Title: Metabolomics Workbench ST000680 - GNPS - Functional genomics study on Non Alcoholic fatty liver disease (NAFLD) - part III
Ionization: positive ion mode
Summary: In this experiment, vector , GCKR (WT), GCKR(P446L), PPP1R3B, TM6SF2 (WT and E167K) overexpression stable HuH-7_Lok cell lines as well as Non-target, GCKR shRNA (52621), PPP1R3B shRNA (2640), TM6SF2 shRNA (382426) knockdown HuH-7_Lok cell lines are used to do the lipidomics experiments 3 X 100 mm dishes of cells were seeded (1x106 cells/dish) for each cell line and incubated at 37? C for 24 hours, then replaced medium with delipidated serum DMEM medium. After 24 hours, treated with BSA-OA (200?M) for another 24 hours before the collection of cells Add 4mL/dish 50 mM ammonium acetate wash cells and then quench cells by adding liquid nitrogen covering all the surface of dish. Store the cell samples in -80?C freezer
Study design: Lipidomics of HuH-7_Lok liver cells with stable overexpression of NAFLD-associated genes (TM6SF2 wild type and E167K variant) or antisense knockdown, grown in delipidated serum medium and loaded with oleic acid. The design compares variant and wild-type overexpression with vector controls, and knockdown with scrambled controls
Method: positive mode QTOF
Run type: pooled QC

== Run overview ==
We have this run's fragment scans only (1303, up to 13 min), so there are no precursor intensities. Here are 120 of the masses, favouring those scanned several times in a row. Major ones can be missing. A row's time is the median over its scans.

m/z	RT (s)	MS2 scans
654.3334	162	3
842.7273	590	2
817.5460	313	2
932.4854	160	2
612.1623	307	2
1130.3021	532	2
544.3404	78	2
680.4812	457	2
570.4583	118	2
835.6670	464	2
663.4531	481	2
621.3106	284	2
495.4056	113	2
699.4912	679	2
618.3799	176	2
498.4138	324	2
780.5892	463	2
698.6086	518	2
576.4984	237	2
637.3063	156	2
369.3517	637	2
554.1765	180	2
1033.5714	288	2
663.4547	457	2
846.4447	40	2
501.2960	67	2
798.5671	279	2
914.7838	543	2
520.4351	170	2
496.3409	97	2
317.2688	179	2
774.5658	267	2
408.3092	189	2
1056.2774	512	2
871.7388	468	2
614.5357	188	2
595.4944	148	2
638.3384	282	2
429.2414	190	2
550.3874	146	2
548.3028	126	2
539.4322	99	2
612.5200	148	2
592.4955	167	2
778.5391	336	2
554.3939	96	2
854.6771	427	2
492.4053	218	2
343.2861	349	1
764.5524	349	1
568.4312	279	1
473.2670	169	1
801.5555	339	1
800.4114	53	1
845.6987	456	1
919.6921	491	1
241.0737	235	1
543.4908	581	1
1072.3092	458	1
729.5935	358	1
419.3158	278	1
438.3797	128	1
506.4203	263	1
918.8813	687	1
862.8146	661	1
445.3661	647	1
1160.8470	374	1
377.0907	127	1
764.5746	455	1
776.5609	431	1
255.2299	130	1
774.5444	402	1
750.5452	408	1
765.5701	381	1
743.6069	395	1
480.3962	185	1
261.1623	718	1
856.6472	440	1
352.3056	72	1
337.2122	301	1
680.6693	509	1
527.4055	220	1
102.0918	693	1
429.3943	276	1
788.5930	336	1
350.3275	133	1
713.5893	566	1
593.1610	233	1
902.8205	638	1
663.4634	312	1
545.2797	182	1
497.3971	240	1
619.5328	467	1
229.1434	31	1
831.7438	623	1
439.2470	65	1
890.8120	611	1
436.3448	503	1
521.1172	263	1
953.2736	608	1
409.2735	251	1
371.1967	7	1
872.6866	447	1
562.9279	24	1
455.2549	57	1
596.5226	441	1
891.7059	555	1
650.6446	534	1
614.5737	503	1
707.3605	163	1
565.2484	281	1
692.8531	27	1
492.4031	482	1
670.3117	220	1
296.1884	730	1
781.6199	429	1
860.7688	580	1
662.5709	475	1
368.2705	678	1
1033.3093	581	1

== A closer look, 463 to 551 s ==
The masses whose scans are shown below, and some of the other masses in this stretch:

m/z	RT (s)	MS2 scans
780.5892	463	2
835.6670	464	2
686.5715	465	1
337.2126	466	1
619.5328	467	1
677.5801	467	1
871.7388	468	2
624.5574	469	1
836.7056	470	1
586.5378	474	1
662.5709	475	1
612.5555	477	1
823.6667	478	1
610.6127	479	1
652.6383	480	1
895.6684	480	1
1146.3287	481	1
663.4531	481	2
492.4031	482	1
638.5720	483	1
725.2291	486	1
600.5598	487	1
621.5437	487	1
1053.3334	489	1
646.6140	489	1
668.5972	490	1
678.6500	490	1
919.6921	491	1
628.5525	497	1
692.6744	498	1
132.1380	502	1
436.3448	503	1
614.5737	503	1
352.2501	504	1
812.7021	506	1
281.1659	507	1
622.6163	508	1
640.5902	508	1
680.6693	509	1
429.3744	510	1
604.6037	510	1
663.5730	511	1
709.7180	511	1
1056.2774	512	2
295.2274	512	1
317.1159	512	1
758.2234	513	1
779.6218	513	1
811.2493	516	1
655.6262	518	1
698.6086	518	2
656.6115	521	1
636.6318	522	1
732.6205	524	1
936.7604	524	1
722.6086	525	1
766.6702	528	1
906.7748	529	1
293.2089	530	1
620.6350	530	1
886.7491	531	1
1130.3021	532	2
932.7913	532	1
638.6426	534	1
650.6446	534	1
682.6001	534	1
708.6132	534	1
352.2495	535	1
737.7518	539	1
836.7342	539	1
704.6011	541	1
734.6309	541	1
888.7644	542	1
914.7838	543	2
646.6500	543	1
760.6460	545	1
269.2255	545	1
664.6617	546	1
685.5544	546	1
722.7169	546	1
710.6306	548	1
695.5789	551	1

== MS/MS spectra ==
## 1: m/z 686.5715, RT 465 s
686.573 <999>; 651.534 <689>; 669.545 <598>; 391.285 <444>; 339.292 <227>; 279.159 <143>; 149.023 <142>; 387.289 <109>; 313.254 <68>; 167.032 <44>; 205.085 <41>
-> Tentative composition C43H76NO5+. Class: Glycerolipids.
Peaks: 686.573: C43H76NO5+ precursor; 669.545: C43H73O5+ (NH3 lost); 651.534: C43H71O4+ (H2O + NH3 lost); 391.285: C24H39O4+; 387.289: C25H39O3+; 339.292: C24H37N+•; 313.254: C22H33O+; 279.159: C16H23O4+; 205.085: C12H13O3+; 149.023: C8H5O3+

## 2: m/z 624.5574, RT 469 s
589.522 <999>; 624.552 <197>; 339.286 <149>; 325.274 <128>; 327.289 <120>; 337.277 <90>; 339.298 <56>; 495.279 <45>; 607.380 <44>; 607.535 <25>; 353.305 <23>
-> Composition C38H74NO5+; not identified further. A better scan would help confirm this.

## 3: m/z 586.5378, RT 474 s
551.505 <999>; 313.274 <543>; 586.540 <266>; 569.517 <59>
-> C35H72NO5+; most likely C35H68O5 as [M+NH4]+. No structure assigned.
Peaks: 586.540: C35H72NO5+ precursor; 551.505: C35H67O4+ (H2O + NH3 lost); 313.274: C19H37O3+

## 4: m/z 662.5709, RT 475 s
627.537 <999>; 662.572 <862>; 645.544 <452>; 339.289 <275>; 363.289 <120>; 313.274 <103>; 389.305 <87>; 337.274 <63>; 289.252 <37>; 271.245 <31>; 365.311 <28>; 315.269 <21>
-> DG 38:4, C41H72O5, [M+NH4]+; diacylglycerol by its class-specific fragments.
Peaks: 662.572: C41H76NO5+ precursor; 645.544: C41H73O5+ (NH3 lost); 627.537: C41H71O4+ (H2O + NH3 lost); 389.305: C25H41O3+; 363.289: C23H39O3+; 339.289: C21H39O3+; 337.274: C21H37O3+; 313.274: C19H37O3+

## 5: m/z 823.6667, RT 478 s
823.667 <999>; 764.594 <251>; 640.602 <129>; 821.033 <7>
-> C46H93N2NaO6P+; most likely C46H93N2O6P as [M+Na]+. No structure assigned. Class: Sphingolipids.
Peaks: 823.667: C46H93N2NaO6P+ precursor; 764.594: C43H84NNaO6P+ (C3H9N lost)

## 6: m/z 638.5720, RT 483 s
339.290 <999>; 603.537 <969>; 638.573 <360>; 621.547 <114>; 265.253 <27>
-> C39H76NO5+; most likely C39H72O5 as [M+NH4]+. No structure assigned.
Peaks: 638.573: C39H76NO5+ precursor; 621.547: C39H73O5+ (NH3 lost); 603.537: C39H71O4+ (H2O + NH3 lost); 339.290: C21H39O3+

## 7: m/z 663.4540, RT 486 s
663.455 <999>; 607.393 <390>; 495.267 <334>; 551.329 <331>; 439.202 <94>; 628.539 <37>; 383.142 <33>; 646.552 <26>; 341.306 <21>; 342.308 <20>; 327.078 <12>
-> Putatively Tris(2,4-di-tert-butylphenyl)phosphate (C42H63O4P, [M+H]+): CC(C)(C)c1ccc(OP(=O)(Oc2ccc(C(C)(C)C)cc2C(C)(C)C)Oc2ccc(C(C)(C)C)cc2C(C)(C)C)c(C(C)(C)C)c1 Regioisomers cannot be ruled out by MS2. Belongs to Organic acids and derivatives > Organic phosphoric acids and derivatives.
Peaks: 663.455: C42H64O4P+ precursor; 607.393: C38H56O4P+ (C4H8 lost); 551.329: C34H48O4P+ (C8H16 lost); 495.267: C30H40O4P+ (C12H24 lost); 439.202: C26H32O4P+; 383.142: C22H24O4P+

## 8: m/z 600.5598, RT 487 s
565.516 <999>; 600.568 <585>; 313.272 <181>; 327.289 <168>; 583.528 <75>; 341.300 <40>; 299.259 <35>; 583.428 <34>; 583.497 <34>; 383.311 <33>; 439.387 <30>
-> Ranked ion formulas (unconfirmed): C36H74NO5+, score 0.54. The first would be C36H70O5 as [M+NH4]+. If C36H74NO5+: assigned product ions: 583.528 C36H71O5+, 565.516 C36H69O4+, 327.289 C20H39O3+, 313.272 C19H37O3+. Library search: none. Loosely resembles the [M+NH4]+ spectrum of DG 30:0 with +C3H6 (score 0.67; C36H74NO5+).

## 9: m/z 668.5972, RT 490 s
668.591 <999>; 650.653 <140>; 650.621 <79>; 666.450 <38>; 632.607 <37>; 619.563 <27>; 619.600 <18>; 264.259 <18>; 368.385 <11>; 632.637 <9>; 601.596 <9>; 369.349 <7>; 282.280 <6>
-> Composition C42H79NNaO3+; not identified further. This ion alone may not settle the call.

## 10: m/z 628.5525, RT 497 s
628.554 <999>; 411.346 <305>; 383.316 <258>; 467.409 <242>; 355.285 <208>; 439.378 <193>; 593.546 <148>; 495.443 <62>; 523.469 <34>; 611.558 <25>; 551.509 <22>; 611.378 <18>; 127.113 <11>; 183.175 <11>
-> Composition C37H74NO6+; not identified further. Class: Glycerolipids.
Peaks: 628.554: C37H74NO6+ precursor; 523.469: C33H63O4+ (C4H11NO2 lost); 467.409: C29H55O4+ (C8H19NO2 lost); 439.378: C27H51O4+ (C10H23NO2 lost); 411.346: C25H47O4+; 383.316: C23H43O4+; 355.285: C21H39O4+

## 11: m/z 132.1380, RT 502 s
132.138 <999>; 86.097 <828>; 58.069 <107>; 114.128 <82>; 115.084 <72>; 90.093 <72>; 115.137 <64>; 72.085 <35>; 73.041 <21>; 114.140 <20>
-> Tentative composition C7H18NO+. The call may need more than this one scan.

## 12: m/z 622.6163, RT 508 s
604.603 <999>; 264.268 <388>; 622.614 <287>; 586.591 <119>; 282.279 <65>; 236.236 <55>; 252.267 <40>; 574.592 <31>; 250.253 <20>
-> [M+H]+ of Cer 18:1;O2/22:0, C40H79NO3 (rule-based lipid annotation).
Peaks: 622.614: C40H80NO3+ precursor; 604.603: C40H78NO2+ (H2O lost); 586.591: C40H76NO+ (2 H2O lost); 282.279: C18H36NO+; 264.268: C18H34N+

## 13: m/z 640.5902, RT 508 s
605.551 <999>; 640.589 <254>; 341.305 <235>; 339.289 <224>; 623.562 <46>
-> C39H78NO5+; most likely C39H74O5 as [M+NH4]+. No structure assigned.
Peaks: 640.589: C39H78NO5+ precursor; 623.562: C39H75O5+ (NH3 lost); 605.551: C39H73O4+ (H2O + NH3 lost); 341.305: C21H41O3+; 339.289: C21H39O3+

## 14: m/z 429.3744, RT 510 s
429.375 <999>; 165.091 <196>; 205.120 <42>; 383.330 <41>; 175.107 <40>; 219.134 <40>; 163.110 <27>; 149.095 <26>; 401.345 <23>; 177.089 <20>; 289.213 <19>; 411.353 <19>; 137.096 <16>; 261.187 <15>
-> Composition C29H49O2+; not identified further.
Peaks: 429.375: C29H49O2+ precursor; 383.330: C27H43O+ (C2H6O lost); 165.091: C10H13O2+; 149.095: C10H13O+; 137.096: C9H13O+

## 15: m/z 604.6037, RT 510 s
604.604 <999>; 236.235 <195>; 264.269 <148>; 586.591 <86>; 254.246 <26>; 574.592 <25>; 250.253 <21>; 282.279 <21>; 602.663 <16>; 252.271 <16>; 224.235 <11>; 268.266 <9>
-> Elutes with scan 12, and the two masses fit one molecule, C40H79NO3, as [M+H]+ there and [M+H-H2O]+ here. The ion is then C40H78NO2+.
Peaks: 604.604: C40H78NO2+ precursor; 586.591: C40H76NO+ (H2O lost); 574.592: C39H76NO+ (CH2O lost); 282.279: C18H36NO+; 264.269: C18H34N+; 254.246: C16H32NO+; 250.253: C17H32N+

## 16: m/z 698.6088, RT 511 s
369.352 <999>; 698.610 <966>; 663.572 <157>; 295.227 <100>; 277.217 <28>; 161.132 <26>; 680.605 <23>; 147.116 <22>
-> C45H80NO4+; most likely C45H76O4 as [M+NH4]+. No structure assigned. Class: Steroids and steroid derivatives.
Peaks: 698.610: C45H80NO4+ precursor; 663.572: C45H75O3+ (H2O + NH3 lost); 369.352: C27H45+; 295.227: C18H31O3+

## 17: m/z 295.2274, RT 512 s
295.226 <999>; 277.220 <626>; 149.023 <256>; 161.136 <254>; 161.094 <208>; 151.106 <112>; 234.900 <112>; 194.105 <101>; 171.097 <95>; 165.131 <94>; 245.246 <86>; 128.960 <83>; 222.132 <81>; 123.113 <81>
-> Tentative composition C18H31O3+.

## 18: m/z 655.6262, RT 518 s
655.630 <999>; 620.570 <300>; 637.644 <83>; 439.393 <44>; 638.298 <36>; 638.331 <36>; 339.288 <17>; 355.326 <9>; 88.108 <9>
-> Ranked ion formulas (unconfirmed): C41H83O5+, score 0.35. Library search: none.

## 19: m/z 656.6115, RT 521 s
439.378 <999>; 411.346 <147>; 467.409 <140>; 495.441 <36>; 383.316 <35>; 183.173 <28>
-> Tentative composition C40H80NO5+.

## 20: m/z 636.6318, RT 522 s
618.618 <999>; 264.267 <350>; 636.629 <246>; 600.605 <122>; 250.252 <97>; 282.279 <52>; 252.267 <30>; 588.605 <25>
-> Fragments are those of a ceramide. Mass fits Cer 18:1;O2/23:0, C41H81NO3, as [M+H]+.
Peaks: 636.629: C41H82NO3+ precursor; 618.618: C41H80NO2+ (H2O lost); 600.605: C41H78NO+ (2 H2O lost); 282.279: C18H36NO+; 264.267: C18H34N+; 250.252: C17H32N+

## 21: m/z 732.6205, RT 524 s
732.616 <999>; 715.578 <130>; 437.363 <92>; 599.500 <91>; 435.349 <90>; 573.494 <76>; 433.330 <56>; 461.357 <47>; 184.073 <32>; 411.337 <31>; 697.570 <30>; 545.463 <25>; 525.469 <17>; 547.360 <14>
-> Composition C45H82NO6+; not identified further.
Peaks: 732.616: C45H82NO6+ precursor; 599.500: C39H67O4+ (C6H15NO2 lost); 525.469: C36H61O2+; 437.363: C27H49O4+; 435.349: C27H47O4+; 433.330: C27H45O4+

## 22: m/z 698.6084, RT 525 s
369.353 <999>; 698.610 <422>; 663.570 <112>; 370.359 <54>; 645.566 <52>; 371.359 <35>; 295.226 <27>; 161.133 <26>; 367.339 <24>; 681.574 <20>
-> C45H80NO4+; most likely C45H76O4 as [M+NH4]+. No structure assigned. Class: Steroids and steroid derivatives.
Peaks: 698.610: C45H80NO4+ precursor; 663.570: C45H75O3+ (H2O + NH3 lost); 369.353: C27H45+

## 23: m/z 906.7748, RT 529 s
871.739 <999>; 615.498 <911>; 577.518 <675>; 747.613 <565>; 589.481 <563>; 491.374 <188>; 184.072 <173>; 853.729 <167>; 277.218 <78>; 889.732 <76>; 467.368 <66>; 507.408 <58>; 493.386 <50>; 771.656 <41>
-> Tentative composition C55H104NO8+.
Peaks: 871.739: C55H99O7+ (H2O + NH3 lost); 853.729: C55H97O6+ (2 H2O + NH3 lost); 747.613: C46H83O7+ (C9H21NO lost); 589.481: C37H65O5+; 577.518: C37H69O4+; 493.386: C30H53O5+; 491.374: C30H51O5+; 467.368: C35H47+

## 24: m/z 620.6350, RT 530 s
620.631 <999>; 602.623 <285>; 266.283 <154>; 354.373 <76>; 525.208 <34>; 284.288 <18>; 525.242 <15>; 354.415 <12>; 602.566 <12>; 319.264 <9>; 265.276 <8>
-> Composition C41H82NO2+; not identified further. Class: Sphingolipids.
Peaks: 620.631: C41H82NO2+ precursor; 602.623: C41H80NO+ (H2O lost); 354.373: C23H48NO+; 266.283: C18H36N+

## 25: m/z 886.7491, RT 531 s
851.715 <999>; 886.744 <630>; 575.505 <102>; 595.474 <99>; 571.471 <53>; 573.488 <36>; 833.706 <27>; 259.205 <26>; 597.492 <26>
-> Tentative composition C55H100NO7+.
Peaks: 886.744: C55H100NO7+ precursor; 851.715: C55H95O6+ (H2O + NH3 lost); 575.505: C37H67O4+; 571.471: C37H63O4+

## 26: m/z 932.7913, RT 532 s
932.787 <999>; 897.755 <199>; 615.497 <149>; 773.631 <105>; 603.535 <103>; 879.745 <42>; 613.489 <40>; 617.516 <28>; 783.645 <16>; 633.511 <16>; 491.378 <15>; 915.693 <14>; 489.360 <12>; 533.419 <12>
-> Composition C57H106NO8+; not identified further. Class: Glycerolipids.
Peaks: 932.787: C57H106NO8+ precursor; 897.755: C57H101O7+ (H2O + NH3 lost); 879.745: C57H99O6+ (2 H2O + NH3 lost); 773.631: C48H85O7+ (C9H21NO lost); 633.511: C39H69O6+; 617.516: C39H69O5+; 615.497: C39H67O5+; 603.535: C39H71O4+; 533.419: C33H57O5+

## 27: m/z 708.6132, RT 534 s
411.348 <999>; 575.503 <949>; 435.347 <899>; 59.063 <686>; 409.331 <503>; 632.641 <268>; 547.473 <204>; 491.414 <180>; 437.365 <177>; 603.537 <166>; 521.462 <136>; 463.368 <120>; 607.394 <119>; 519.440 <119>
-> [M+NH4]+ of TG 40:2, C43H78O6 (rule-based lipid annotation).
Peaks: 575.503: C37H67O4+ (C6H15NO2 lost); 547.473: C35H63O4+ (C8H19NO2 lost); 519.440: C33H59O4+ (C10H23NO2 lost); 435.347: C27H47O4+; 411.348: C25H47O4+; 409.331: C25H45O4+

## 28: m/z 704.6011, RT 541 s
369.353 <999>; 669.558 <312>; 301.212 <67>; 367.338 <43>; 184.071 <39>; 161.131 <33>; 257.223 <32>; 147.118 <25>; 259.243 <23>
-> [M+NH4]+ of CE 20:5;O, C47H74O3.
Peaks: 669.558: C47H73O2+ (H2O + NH3 lost); 369.353: C27H45+

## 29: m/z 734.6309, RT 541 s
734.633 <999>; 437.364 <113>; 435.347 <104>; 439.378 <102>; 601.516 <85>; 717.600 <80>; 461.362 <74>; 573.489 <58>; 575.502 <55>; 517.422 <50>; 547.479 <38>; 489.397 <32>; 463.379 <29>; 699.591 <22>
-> Composition C45H84NO6+; not identified further. Class: Glycerolipids.
Peaks: 734.633: C45H84NO6+ precursor; 717.600: C45H81O6+ (NH3 lost); 699.591: C45H79O5+ (H2O + NH3 lost); 601.516: C39H69O4+ (C6H15NO2 lost); 575.502: C37H67O4+ (C8H17NO2 lost); 573.489: C37H65O4+ (C8H19NO2 lost); 517.422: C33H57O4+; 463.379: C29H51O4+; 461.362: C29H49O4+; 439.378: C27H51O4+; 437.364: C27H49O4+; 435.347: C27H47O4+

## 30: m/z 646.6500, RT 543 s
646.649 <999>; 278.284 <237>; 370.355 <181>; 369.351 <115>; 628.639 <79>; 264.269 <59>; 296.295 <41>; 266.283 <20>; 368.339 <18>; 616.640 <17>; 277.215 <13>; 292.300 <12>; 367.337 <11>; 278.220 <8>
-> Composition C43H84NO2+; not identified further.
Peaks: 646.649: C43H84NO2+ precursor; 628.639: C43H82NO+ (H2O lost); 616.640: C42H82NO+ (CH2O lost); 296.295: C19H38NO+; 292.300: C20H38N+; 278.284: C19H36N+; 277.215: C18H29O2+; 266.283: C18H36N+; 264.269: C18H34N+

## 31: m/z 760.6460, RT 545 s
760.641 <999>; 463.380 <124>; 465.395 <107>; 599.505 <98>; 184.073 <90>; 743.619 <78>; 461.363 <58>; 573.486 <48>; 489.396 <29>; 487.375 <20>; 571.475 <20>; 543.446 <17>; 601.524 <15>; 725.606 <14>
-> [M+NH4]+ of TG 44:4, C47H82O6 (rule-based lipid annotation).
Peaks: 760.641: C47H86NO6+ precursor; 743.619: C47H83O6+ (NH3 lost); 725.606: C47H81O5+ (H2O + NH3 lost); 599.505: C39H67O4+ (C8H19NO2 lost); 573.486: C37H65O4+ (C10H21NO2 lost); 489.396: C31H53O4+; 487.375: C31H51O4+; 465.395: C29H53O4+; 463.380: C29H51O4+; 461.363: C29H49O4+

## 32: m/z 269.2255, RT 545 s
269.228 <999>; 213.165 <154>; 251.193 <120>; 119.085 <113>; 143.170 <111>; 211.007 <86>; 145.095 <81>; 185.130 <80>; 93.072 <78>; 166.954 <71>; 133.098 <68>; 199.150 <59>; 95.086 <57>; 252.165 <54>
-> By mass alone: 119.085 C9H11+, 95.086 C7H11+. Formula: undetermined. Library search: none.

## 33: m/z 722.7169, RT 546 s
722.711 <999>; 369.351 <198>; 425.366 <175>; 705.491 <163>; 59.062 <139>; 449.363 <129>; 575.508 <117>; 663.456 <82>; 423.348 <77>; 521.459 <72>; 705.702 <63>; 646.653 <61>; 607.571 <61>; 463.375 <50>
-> Formula: undetermined. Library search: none.

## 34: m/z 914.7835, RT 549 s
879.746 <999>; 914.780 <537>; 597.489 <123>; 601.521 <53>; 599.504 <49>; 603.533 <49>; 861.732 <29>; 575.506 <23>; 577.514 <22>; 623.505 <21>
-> C57H104NO7+; most likely C57H100O7 as [M+NH4]+. No structure assigned. Class: Glycerolipids.
Peaks: 914.780: C57H104NO7+ precursor; 879.746: C57H99O6+ (H2O + NH3 lost); 603.533: C39H71O4+; 601.521: C39H69O4+; 599.504: C39H67O4+; 597.489: C39H65O4+

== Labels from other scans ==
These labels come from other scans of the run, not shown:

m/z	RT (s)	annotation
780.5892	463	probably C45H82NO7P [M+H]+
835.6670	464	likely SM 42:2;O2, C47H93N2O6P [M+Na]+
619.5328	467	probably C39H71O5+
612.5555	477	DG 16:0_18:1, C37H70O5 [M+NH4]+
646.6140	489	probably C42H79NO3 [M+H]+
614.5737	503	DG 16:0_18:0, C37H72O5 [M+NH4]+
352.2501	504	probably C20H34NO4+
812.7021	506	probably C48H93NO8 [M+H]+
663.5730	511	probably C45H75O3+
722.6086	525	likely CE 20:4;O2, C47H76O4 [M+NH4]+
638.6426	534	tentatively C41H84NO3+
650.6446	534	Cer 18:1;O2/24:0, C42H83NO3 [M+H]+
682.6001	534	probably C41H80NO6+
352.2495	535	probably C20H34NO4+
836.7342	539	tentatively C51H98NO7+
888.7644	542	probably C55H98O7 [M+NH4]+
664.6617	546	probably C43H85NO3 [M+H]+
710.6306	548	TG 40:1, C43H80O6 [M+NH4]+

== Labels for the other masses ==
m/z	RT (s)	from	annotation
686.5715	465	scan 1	tentatively C43H76NO5+
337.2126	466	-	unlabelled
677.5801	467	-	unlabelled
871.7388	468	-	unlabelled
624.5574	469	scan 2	probably C38H74NO5+
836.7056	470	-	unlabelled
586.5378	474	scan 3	probably C35H68O5 [M+NH4]+
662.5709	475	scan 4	DG 38:4, C41H72O5 [M+NH4]+
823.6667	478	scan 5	probably C46H93N2O6P [M+Na]+
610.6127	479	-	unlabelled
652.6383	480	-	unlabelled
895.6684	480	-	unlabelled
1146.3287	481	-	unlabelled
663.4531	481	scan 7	putatively Tris(2,4-di-tert-butylphenyl)phosphate, C42H63O4P [M+H]+, usually a lab contaminant
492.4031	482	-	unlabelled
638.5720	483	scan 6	probably C39H72O5 [M+NH4]+
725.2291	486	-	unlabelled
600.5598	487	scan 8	unlabelled
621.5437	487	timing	probably [M+H]+ of the molecule that gives 638.5720 (C39H72O5)
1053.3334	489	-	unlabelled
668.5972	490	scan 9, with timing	probably [M+Na]+ of the molecule that gives 646.6140 (C42H79NO3)
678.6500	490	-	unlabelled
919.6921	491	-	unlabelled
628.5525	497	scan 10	C37H74NO6+
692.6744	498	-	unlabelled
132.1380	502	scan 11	tentatively C7H18NO+
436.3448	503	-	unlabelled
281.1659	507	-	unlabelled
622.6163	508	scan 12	Cer 18:1;O2/22:0, C40H79NO3 [M+H]+
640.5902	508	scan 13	probably C39H74O5 [M+NH4]+
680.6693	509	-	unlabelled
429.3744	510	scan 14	C29H49O2+
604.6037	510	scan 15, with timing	probably [M+H-H2O]+ of the molecule that gives 622.6163 (Cer 18:1;O2/22:0)
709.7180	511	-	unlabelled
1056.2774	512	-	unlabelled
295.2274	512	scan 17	tentatively C18H31O3+
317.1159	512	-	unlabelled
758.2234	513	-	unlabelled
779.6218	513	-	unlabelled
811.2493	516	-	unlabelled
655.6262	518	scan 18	unlabelled
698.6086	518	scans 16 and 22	probably C45H76O4 [M+NH4]+
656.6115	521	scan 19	perhaps an isotope peak of C40H80NO5+
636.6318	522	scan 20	Cer 18:1;O2/23:0, C41H81NO3 [M+H]+
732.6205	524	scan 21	C45H82NO6+
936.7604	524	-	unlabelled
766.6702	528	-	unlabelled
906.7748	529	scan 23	tentatively C55H104NO8+
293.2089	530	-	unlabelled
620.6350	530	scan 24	C41H82NO2+
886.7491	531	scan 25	tentatively C55H100NO7+
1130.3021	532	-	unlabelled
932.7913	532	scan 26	C57H106NO8+
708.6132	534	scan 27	TG 40:2, C43H78O6 [M+NH4]+
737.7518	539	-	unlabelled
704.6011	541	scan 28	CE 20:5;O, C47H74O3 [M+NH4]+
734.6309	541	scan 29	C45H84NO6+
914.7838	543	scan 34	probably C57H100O7 [M+NH4]+
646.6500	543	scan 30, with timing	probably [M+H-H2O]+ of the molecule that gives 664.6617 (C43H85NO3)
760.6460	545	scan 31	TG 44:4, C47H82O6 [M+NH4]+
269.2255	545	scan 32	unlabelled
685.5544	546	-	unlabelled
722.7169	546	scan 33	unlabelled
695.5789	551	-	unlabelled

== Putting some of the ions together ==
- At 483 s, 2 masses probably come from one molecule, C39H72O5: 638.5720 [M+NH4]+ and 621.5437 [M+H]+.
- At 489 s, 2 masses probably come from one molecule, C42H79NO3: 646.6140 [M+H]+ and 668.5972 [M+Na]+.
- At 508 s, 2 masses probably come from one molecule, Cer 18:1;O2/22:0 (C40H79NO3): 622.6163 [M+H]+ and 604.6037 [M+H-H2O]+.
- At 546 s, 2 masses probably come from one molecule, C43H85NO3: 664.6617 [M+H]+ and 646.6500 [M+H-H2O]+.